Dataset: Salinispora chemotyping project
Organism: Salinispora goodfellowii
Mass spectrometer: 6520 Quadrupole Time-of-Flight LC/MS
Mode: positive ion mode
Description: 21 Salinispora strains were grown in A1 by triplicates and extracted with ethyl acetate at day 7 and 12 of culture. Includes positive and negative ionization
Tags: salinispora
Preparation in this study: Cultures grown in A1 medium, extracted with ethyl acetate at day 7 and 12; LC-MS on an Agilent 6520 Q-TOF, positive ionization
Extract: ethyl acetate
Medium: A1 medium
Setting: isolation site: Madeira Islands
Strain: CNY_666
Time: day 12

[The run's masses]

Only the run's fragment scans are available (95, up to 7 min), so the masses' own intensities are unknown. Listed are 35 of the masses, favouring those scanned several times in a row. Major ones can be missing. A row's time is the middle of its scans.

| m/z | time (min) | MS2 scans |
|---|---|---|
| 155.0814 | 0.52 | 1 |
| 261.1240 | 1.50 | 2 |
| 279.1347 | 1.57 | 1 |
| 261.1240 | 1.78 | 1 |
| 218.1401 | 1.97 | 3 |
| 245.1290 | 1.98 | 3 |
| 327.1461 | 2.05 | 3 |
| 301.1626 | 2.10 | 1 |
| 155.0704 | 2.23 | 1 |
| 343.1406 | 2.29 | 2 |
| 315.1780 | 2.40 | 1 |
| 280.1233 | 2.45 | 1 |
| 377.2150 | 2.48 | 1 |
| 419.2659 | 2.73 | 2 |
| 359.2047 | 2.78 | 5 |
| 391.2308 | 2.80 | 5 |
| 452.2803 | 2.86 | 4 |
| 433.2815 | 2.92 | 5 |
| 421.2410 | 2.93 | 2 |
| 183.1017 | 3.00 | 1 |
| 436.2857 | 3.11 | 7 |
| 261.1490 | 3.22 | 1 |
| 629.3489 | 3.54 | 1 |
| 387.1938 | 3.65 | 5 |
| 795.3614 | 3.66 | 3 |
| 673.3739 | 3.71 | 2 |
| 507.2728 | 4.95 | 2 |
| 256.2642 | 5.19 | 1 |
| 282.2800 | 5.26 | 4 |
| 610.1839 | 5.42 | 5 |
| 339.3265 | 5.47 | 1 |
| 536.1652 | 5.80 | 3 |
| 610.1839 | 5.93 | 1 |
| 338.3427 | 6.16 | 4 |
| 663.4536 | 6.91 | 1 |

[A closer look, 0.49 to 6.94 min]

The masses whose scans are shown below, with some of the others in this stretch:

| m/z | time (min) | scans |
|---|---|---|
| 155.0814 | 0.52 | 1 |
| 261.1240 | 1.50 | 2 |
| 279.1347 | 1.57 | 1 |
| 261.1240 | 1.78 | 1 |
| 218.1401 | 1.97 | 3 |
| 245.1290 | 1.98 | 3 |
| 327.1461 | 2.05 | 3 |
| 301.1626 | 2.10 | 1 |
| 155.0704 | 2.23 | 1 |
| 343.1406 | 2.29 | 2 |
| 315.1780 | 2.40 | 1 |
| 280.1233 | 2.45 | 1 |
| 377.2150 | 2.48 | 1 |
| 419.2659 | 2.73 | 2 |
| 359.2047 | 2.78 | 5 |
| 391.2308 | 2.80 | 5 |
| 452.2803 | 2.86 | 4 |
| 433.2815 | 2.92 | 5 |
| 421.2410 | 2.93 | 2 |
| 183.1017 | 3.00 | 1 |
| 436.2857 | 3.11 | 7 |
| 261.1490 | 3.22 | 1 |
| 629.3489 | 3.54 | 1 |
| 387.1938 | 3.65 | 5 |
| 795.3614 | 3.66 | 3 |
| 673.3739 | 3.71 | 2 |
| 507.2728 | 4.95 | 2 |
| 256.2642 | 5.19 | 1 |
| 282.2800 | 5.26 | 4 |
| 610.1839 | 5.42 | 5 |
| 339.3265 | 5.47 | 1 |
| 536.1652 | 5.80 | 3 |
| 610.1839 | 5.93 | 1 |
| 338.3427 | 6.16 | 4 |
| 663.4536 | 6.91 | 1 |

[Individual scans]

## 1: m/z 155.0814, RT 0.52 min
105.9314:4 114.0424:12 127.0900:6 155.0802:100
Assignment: C7H11N2O2+; most likely C7H10N2O2 as [M+H]+. No structure assigned. Estimated probability 0.80.
Structure candidates for C7H10N2O2 [M+H]+, most likely first:
- 4-hydroxy-3-methyl-5-prop-2-enyl-1H-imidazol-2-one, C=CCc1[nH]c(=O)n(C)c1O, p=0.14
- none of these, p=0.86

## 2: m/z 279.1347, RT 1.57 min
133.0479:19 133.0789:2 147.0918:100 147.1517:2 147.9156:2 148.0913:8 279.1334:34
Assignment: [M+H]+ of C14H18N2O4, probably alpha-ribazole, Cc1cc2ncn(C3OC(CO)C(O)C3O)c2cc1C. This scan alone may not settle the call. Estimated probability 0.77.
Structure candidates for C14H18N2O4 [M+H]+, most likely first:
- alpha-ribazole, Cc1cc2ncn(C3OC(CO)C(O)C3O)c2cc1C, p=0.77
- none of these, p=0.23
Fragment ions:
- 147.0918 C9H11N2+ (*n1cnc2cc(C)c(C)cc21)
- 279.1334 precursor

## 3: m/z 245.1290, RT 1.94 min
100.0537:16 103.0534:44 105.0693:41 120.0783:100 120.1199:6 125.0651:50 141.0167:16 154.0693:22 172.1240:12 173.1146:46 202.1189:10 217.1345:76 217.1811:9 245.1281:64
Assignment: C14H17N2O2+; most likely C14H16N2O2 as [M+H]+. No structure assigned. Some main peaks are unassigned, so the spectrum may be mixed.

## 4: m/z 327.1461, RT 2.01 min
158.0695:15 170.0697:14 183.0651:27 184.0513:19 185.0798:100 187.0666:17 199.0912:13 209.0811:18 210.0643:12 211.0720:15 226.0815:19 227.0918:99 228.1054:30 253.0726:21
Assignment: Ion formula probably C17H19N4O3+. This scan alone may not settle the call. Estimated probability 0.70.
Structure candidates for C17H18N4O3 [M+H]+, most likely first:
- Neolymphostinol A, CC(C)C(=O)Nc1cc(=N)c2ncc3cc(C(=O)CCO)[nH]c1c32, p=0.08
- CCCC(=O)Nc1cc(N)c2c3c(cc(C(=O)CCO)nc13)C=N2, p=0.05
- none of these, p=0.87
Fragment ions:
- 170.0697 C10H8N3+ loss of C7H11NO3
- 183.0651 C10H7N4+ loss of C7H12O3
- 185.0798 C7H11N3O3+•
- 209.0811 C12H9N4+ loss of C5H10O3
- 210.0643 C12H8N3O+ loss of C5H11NO2
- 211.0720 C12H9N3O+•
- 227.0918 C12H11N4O+ loss of C5H8O2
- 253.0726 C13H9N4O2+ loss of C4H10O

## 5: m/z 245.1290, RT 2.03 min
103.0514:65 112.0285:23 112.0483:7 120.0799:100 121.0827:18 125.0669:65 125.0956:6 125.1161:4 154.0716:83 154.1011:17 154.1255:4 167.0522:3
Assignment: The ion is C14H17N2O2+. This scan alone may not settle the call. Some main peaks are unassigned, so the spectrum may be mixed.

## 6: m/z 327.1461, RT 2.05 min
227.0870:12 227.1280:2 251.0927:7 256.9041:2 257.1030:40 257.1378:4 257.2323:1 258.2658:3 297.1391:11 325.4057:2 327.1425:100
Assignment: Ion formula probably C17H19N4O3+. This scan alone may not settle the call. Estimated probability 0.70.
Structure candidates for C17H18N4O3 [M+H]+, most likely first:
- Neolymphostinol A, CC(C)C(=O)Nc1cc(=N)c2ncc3cc(C(=O)CCO)[nH]c1c32, p=0.08
- CCCC(=O)Nc1cc(N)c2c3c(cc(C(=O)CCO)nc13)C=N2, p=0.05
- none of these, p=0.87
Fragment ions:
- 227.1280 C13H15N4+ loss of C4H4O3
- 251.0927 C14H11N4O+ loss of C3H8O2
- 257.1030 C13H13N4O2+ loss of C4H6O
- 257.1378 C14H17N4O+ loss of C3H2O2
- 327.1425 precursor

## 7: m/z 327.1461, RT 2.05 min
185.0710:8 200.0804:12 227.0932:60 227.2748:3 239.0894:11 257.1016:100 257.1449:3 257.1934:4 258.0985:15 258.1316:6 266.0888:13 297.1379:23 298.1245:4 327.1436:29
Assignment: Ion formula probably C17H19N4O3+. Estimated probability 0.55.
Structure candidates for C17H18N4O3 [M+H]+, most likely first:
- Neolymphostinol A, CC(C)C(=O)Nc1cc(=N)c2ncc3cc(C(=O)CCO)[nH]c1c32, p=0.13
- CC(C)C(=O)Nc1cc(N)c2c3c(cc(C(=O)CCO)nc13)C=N2, p=0.10
- CCCC(=O)Nc1cc(N)c2c3c(cc(C(=O)CCO)nc13)C=N2, p=0.08
- none of these, p=0.69
Fragment ions:
- 185.0710 C11H9N2O+ loss of C6H10N2O2
- 200.0804 C11H10N3O+ loss of C6H9NO2
- 227.0932 C12H11N4O+ loss of C5H8O2
- 257.1016 C13H13N4O2+ loss of C4H6O
- 258.0985 C14H14N2O3+•
- 327.1436 precursor

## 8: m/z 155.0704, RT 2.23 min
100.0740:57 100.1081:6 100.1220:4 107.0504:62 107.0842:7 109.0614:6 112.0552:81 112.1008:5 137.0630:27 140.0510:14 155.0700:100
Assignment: C8H11O3+; most likely C8H10O3 as [M+H]+. No structure assigned.

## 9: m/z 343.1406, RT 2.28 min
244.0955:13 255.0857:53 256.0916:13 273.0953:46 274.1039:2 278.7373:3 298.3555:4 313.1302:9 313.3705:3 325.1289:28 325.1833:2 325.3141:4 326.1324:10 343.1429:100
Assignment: Losses from the precursor: H2O to 325.1289, CH2O to 313.1302.

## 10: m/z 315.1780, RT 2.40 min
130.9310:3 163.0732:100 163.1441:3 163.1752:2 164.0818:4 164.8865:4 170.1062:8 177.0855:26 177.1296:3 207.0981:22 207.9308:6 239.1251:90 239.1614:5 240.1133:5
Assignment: Not annotated.

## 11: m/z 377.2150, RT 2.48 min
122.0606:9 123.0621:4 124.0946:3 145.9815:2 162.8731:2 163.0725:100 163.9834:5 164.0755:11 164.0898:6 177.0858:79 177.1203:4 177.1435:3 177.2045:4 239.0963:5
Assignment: [M+H]+ of C14H28N6O6; probably COCN(CO)c1nc(N(COC)COC)nc(N(COC)COC)n1 or a near isomer. Estimated probability 0.70.
Structure candidates for C14H28N6O6 [M+H]+, most likely first:
- COCN(CO)c1nc(N(COC)COC)nc(N(COC)COC)n1, p=0.47
- COCN(COC)c1nc(N(COC)COC)nc(N(COC)OC)n1, p=0.09
- none of these, p=0.44
Fragment ions:
- 122.0606 C7H8NO+
- 163.0725 C6H7N6+
- 177.0858 C6H13N2O4+

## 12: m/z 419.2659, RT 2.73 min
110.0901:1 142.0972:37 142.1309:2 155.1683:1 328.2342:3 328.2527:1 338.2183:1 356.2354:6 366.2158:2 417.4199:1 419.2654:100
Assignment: C22H35N4O4+; most likely C22H34N4O4 as [M+H]+. No structure assigned. Estimated probability 0.71. Class: Carboxylic acids and derivatives. This scan alone may not settle the call.
Fragment ions:
- 142.0972 C6H12N3O+
- 366.2158 C22H28N3O2+ loss of 2 H2O + NH3
- 419.2654 precursor

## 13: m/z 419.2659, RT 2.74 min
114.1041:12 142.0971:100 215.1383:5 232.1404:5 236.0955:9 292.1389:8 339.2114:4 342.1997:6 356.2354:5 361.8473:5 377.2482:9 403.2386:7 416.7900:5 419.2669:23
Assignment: C22H35N4O4+; most likely C22H34N4O4 as [M+H]+. No structure assigned. Estimated probability 0.71. Class: Carboxylic acids and derivatives. This scan alone may not settle the call.
Fragment ions:
- 142.0971 C6H12N3O+
- 215.1383 C10H19N2O3+
- 419.2669 precursor

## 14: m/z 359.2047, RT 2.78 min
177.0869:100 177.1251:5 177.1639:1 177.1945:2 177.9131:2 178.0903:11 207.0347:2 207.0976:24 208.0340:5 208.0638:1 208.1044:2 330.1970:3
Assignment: The ion is C14H27N6O5+. Estimated probability 0.95. Class: Organonitrogen compounds. This scan alone may not settle the call.
Fragment ions:
- 207.0976 C7H15N2O5+ loss of C7H12N4

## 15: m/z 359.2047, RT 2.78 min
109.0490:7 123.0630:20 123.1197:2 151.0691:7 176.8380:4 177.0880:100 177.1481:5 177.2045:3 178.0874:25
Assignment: The ion is C14H27N6O5+. Estimated probability 0.95. Class: Organonitrogen compounds. This scan alone may not settle the call.
Fragment ions:
- 109.0490 C3H9O4+
- 177.1481 C9H21O3+ loss of C5H6N6O2

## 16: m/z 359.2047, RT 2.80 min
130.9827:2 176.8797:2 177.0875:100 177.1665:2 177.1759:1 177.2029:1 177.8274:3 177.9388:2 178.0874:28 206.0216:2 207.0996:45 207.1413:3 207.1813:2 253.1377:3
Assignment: The ion is C14H27N6O5+. Estimated probability 0.97. Class: Organonitrogen compounds.

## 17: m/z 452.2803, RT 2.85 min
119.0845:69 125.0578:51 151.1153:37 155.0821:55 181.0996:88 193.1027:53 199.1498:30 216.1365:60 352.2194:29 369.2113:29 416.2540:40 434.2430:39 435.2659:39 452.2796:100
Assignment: Unassigned.

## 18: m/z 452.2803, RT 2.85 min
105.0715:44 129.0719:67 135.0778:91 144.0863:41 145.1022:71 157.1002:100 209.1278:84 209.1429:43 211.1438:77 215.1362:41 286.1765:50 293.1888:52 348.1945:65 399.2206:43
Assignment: Unassigned.

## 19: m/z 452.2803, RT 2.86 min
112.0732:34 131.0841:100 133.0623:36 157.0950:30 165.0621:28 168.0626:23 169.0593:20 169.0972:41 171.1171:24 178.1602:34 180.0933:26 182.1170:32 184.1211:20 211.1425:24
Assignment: Low-mass fragments fit 171.1171 C13H15+.

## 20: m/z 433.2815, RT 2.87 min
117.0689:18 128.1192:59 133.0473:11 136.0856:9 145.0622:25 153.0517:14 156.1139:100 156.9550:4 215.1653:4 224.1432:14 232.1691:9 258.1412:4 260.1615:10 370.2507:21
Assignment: Ion formula probably C23H37N4O4+. This scan alone may not settle the call. Estimated probability 0.72.
Fragment ions:
- 117.0689 C9H9+
- 136.0856 C7H10N3+
- 145.0622 C8H7N3+•
- 215.1653 C12H23O3+
- 224.1432 C16H18N+
- 232.1691 C15H22NO+
- 260.1615 C11H22N3O4+ loss of C12H15N
- 370.2507 C22H32N3O2+ loss of CH5NO2

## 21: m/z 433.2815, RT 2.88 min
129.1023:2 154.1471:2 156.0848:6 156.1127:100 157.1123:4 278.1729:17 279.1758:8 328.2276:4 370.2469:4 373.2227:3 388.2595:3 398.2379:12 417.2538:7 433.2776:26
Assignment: Ion formula probably C23H37N4O4+. Estimated probability 0.66.
Fragment ions:
- 156.1127 C7H14N3O+
- 328.2276 C21H30NO2+ loss of C2H7N3O2
- 370.2469 C22H32N3O2+ loss of CH5NO2
- 433.2776 precursor

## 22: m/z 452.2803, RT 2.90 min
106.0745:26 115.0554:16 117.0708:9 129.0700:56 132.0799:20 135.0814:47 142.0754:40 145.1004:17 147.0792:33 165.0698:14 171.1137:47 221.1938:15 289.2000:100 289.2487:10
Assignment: Low-mass fragments fit 145.1004 C11H13+, 135.0814 C9H11O+, 129.0700 C10H9+, 117.0708 C9H9+.

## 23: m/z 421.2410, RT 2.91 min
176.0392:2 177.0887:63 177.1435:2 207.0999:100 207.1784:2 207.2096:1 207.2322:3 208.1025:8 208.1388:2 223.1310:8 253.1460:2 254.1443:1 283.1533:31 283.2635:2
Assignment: [M+H]+ of C16H32N6O7, probably COCOCN(COC)c1nc(N(COC)COC)nc(N(COC)COC)n1. Estimated probability 0.75. Class: Organonitrogen compounds.
Structure candidates for C16H32N6O7 [M+H]+, most likely first:
- COCOCN(COC)c1nc(N(COC)COC)nc(N(COC)COC)n1, p=0.75
- none of these, p=0.25
Fragment ions:
- 177.0887 C7H9N6+

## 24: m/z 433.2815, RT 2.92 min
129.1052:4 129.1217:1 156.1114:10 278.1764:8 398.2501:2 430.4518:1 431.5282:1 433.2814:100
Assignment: Ion formula probably C23H37N4O4+. This scan alone may not settle the call.

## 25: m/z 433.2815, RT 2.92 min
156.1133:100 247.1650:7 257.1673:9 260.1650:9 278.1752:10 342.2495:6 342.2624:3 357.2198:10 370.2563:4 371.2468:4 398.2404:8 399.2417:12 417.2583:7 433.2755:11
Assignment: Ion formula probably C23H37N4O4+. Estimated probability 0.66.
Fragment ions:
- 156.1133 C7H14N3O+
- 247.1650 C11H23N2O4+ loss of C12H14N2
- 260.1650 C16H22NO2+ loss of C7H15N3O2
- 278.1752 C16H24NO3+ loss of C7H13N3O
- 398.2404 C23H32N3O3+ loss of H2O + NH3
- 433.2755 precursor

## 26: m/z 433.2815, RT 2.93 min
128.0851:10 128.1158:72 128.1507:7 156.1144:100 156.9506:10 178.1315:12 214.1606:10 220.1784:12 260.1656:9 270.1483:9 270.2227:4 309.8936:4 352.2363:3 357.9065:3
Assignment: Ion formula probably C23H37N4O4+. This scan alone may not settle the call. Estimated probability 0.67.
Fragment ions:
- 260.1656 C16H22NO2+ loss of C7H15N3O2
- 270.1483 C17H20NO2+ loss of C6H17N3O2

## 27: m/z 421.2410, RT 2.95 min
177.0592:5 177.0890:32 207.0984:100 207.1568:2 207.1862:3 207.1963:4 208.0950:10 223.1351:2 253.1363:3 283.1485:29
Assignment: [M+H]+ of C16H32N6O7, probably COCOCN(COC)c1nc(N(COC)COC)nc(N(COC)COC)n1. Estimated probability 0.74. Class: Organonitrogen compounds.
Structure candidates for C16H32N6O7 [M+H]+, most likely first:
- COCOCN(COC)c1nc(N(COC)COC)nc(N(COC)COC)n1, p=0.74
- none of these, p=0.26
Fragment ions:
- 283.1485 C10H23N2O7+ loss of C6H10N4

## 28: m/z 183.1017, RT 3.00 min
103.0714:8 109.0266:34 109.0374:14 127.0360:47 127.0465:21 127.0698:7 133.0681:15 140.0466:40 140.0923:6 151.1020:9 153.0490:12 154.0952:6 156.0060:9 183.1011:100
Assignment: Ion formula probably C10H15O3+.

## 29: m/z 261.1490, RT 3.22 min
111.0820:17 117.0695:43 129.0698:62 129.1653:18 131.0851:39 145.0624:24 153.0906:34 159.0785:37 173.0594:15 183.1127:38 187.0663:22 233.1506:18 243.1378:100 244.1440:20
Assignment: C16H21O3+; most likely C16H20O3 as [M+H]+. No structure assigned. Estimated probability 0.73.
Structure candidates for C16H20O3 [M+H]+, most likely first:
- 3-(1-benzyl-2-oxocyclohexyl)propanoic acid, O=C(O)CCC1(Cc2ccccc2)CCCCC1=O, p=0.08
- Lahorenoic acid A, CC(=O)C=Cc1ccccc1CCCCCC(=O)O, p=0.03
- none of these, p=0.89
Fragment ions:
- 117.0695 C9H9+ loss of C7H12O3
- 129.0698 C10H9+ loss of C6H12O3
- 131.0851 C10H11+ loss of C6H10O3
- 153.0906 C9H13O2+ loss of C7H8O
- 173.0594 C11H9O2+ loss of C5H12O
- 243.1378 C16H19O2+ loss of H2O

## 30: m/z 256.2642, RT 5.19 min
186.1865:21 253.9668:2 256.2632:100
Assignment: Ion formula probably C16H34NO+. This scan alone may not settle the call.

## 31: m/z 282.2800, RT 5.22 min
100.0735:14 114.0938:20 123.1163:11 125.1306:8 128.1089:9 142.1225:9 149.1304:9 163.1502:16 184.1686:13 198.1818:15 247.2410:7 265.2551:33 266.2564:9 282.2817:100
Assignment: Losses from the precursor: H2O + NH3 to 247.2410. Low-mass fragments fit 123.1163 C9H15+.

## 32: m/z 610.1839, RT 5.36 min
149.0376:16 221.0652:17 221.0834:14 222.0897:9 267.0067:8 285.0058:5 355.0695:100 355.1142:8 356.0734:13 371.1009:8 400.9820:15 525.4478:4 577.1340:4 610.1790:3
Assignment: Reads as siloxane background ion. This scan alone may not settle the call. Estimated probability 0.93.

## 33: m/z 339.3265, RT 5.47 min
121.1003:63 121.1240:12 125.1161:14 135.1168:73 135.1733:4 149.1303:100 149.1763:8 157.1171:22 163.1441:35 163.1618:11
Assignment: C22H43O2+; most likely C22H42O2 as [M+H]+. No structure assigned. Some main peaks are unassigned, so the spectrum may be mixed.

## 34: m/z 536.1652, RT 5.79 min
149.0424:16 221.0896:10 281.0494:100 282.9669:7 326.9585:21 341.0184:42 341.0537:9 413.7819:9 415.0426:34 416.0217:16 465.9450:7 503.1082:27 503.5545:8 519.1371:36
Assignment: Reads as siloxane background ion. This scan alone may not settle the call. Estimated probability 0.93.

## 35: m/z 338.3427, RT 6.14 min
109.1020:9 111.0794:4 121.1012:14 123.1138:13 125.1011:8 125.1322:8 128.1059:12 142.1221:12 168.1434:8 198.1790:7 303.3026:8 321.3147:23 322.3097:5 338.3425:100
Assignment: Probably FA 22:1 amide, C22H43NO, as [M+H]+. Estimated probability 0.74.
Fragment ions:
- 109.1020 C8H13+
- 111.0794 C7H11O+
- 121.1012 C9H13+
- 125.1322 C9H17+
- 128.1059 C7H14NO+
- 142.1221 C8H16NO+ loss of C14H28
- 303.3026 C22H39+ loss of H2O + NH3
- 321.3147 C22H41O+ loss of NH3
- 322.3097 C21H40NO+ loss of CH4
- 338.3425 precursor

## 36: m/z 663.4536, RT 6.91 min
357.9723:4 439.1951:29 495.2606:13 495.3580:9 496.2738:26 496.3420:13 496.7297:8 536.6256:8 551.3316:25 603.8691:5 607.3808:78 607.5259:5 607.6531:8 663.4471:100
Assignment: C42H64O4P+; most likely C42H63O4P as [M+H]+. No structure assigned.

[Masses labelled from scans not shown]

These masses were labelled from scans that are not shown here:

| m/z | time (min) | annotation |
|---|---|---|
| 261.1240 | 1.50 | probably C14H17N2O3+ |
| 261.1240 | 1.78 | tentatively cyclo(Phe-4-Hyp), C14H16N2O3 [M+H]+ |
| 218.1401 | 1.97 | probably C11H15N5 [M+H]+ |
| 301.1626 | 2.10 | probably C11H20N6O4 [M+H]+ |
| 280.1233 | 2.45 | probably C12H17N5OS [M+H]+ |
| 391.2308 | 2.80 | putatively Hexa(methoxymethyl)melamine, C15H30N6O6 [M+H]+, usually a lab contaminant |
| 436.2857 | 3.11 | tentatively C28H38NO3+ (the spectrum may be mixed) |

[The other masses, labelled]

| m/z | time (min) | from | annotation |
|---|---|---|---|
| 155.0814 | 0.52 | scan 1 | probably C7H10N2O2 [M+H]+ |
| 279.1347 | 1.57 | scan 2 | likely alpha-ribazole, C14H18N2O4 [M+H]+ |
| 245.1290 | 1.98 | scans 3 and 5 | probably C14H16N2O2 [M+H]+ (the spectrum may be mixed) |
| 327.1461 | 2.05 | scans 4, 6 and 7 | tentatively C17H19N4O3+ |
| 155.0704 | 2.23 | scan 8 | probably C8H10O3 [M+H]+ |
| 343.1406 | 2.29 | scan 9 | unknown |
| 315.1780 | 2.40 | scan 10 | unknown |
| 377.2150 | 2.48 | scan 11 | likely COCN(CO)c1nc(N(COC)COC)nc(N(COC)COC)n1 or an isomer, C14H28N6O6 [M+H]+, usually a lab contaminant |
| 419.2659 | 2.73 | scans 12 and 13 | probably C22H34N4O4 [M+H]+ |
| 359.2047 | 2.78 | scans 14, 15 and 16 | probably C14H27N6O5+ |
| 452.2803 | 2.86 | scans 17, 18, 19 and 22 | unknown |
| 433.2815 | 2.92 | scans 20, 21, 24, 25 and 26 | tentatively C23H37N4O4+ |
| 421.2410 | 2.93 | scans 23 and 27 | likely COCOCN(COC)c1nc(N(COC)COC)nc(N(COC)COC)n1, C16H32N6O7 [M+H]+, usually a lab contaminant |
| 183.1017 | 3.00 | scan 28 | tentatively C10H15O3+ |
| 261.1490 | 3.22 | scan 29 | probably C16H20O3 [M+H]+ |
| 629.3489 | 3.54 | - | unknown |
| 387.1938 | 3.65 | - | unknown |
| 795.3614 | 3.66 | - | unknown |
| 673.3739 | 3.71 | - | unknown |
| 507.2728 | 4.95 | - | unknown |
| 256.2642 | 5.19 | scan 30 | tentatively C16H34NO+ |
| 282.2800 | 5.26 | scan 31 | unknown |
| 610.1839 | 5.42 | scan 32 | probably a siloxane background ion |
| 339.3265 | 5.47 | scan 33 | probably C22H42O2 [M+H]+ (the spectrum may be mixed) |
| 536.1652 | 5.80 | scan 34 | probably a siloxane background ion |
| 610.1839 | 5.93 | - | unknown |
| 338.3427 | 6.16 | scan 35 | likely FA 22:1 amide, C22H43NO [M+H]+, usually a lab contaminant |
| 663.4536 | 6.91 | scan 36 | probably C42H63O4P [M+H]+ |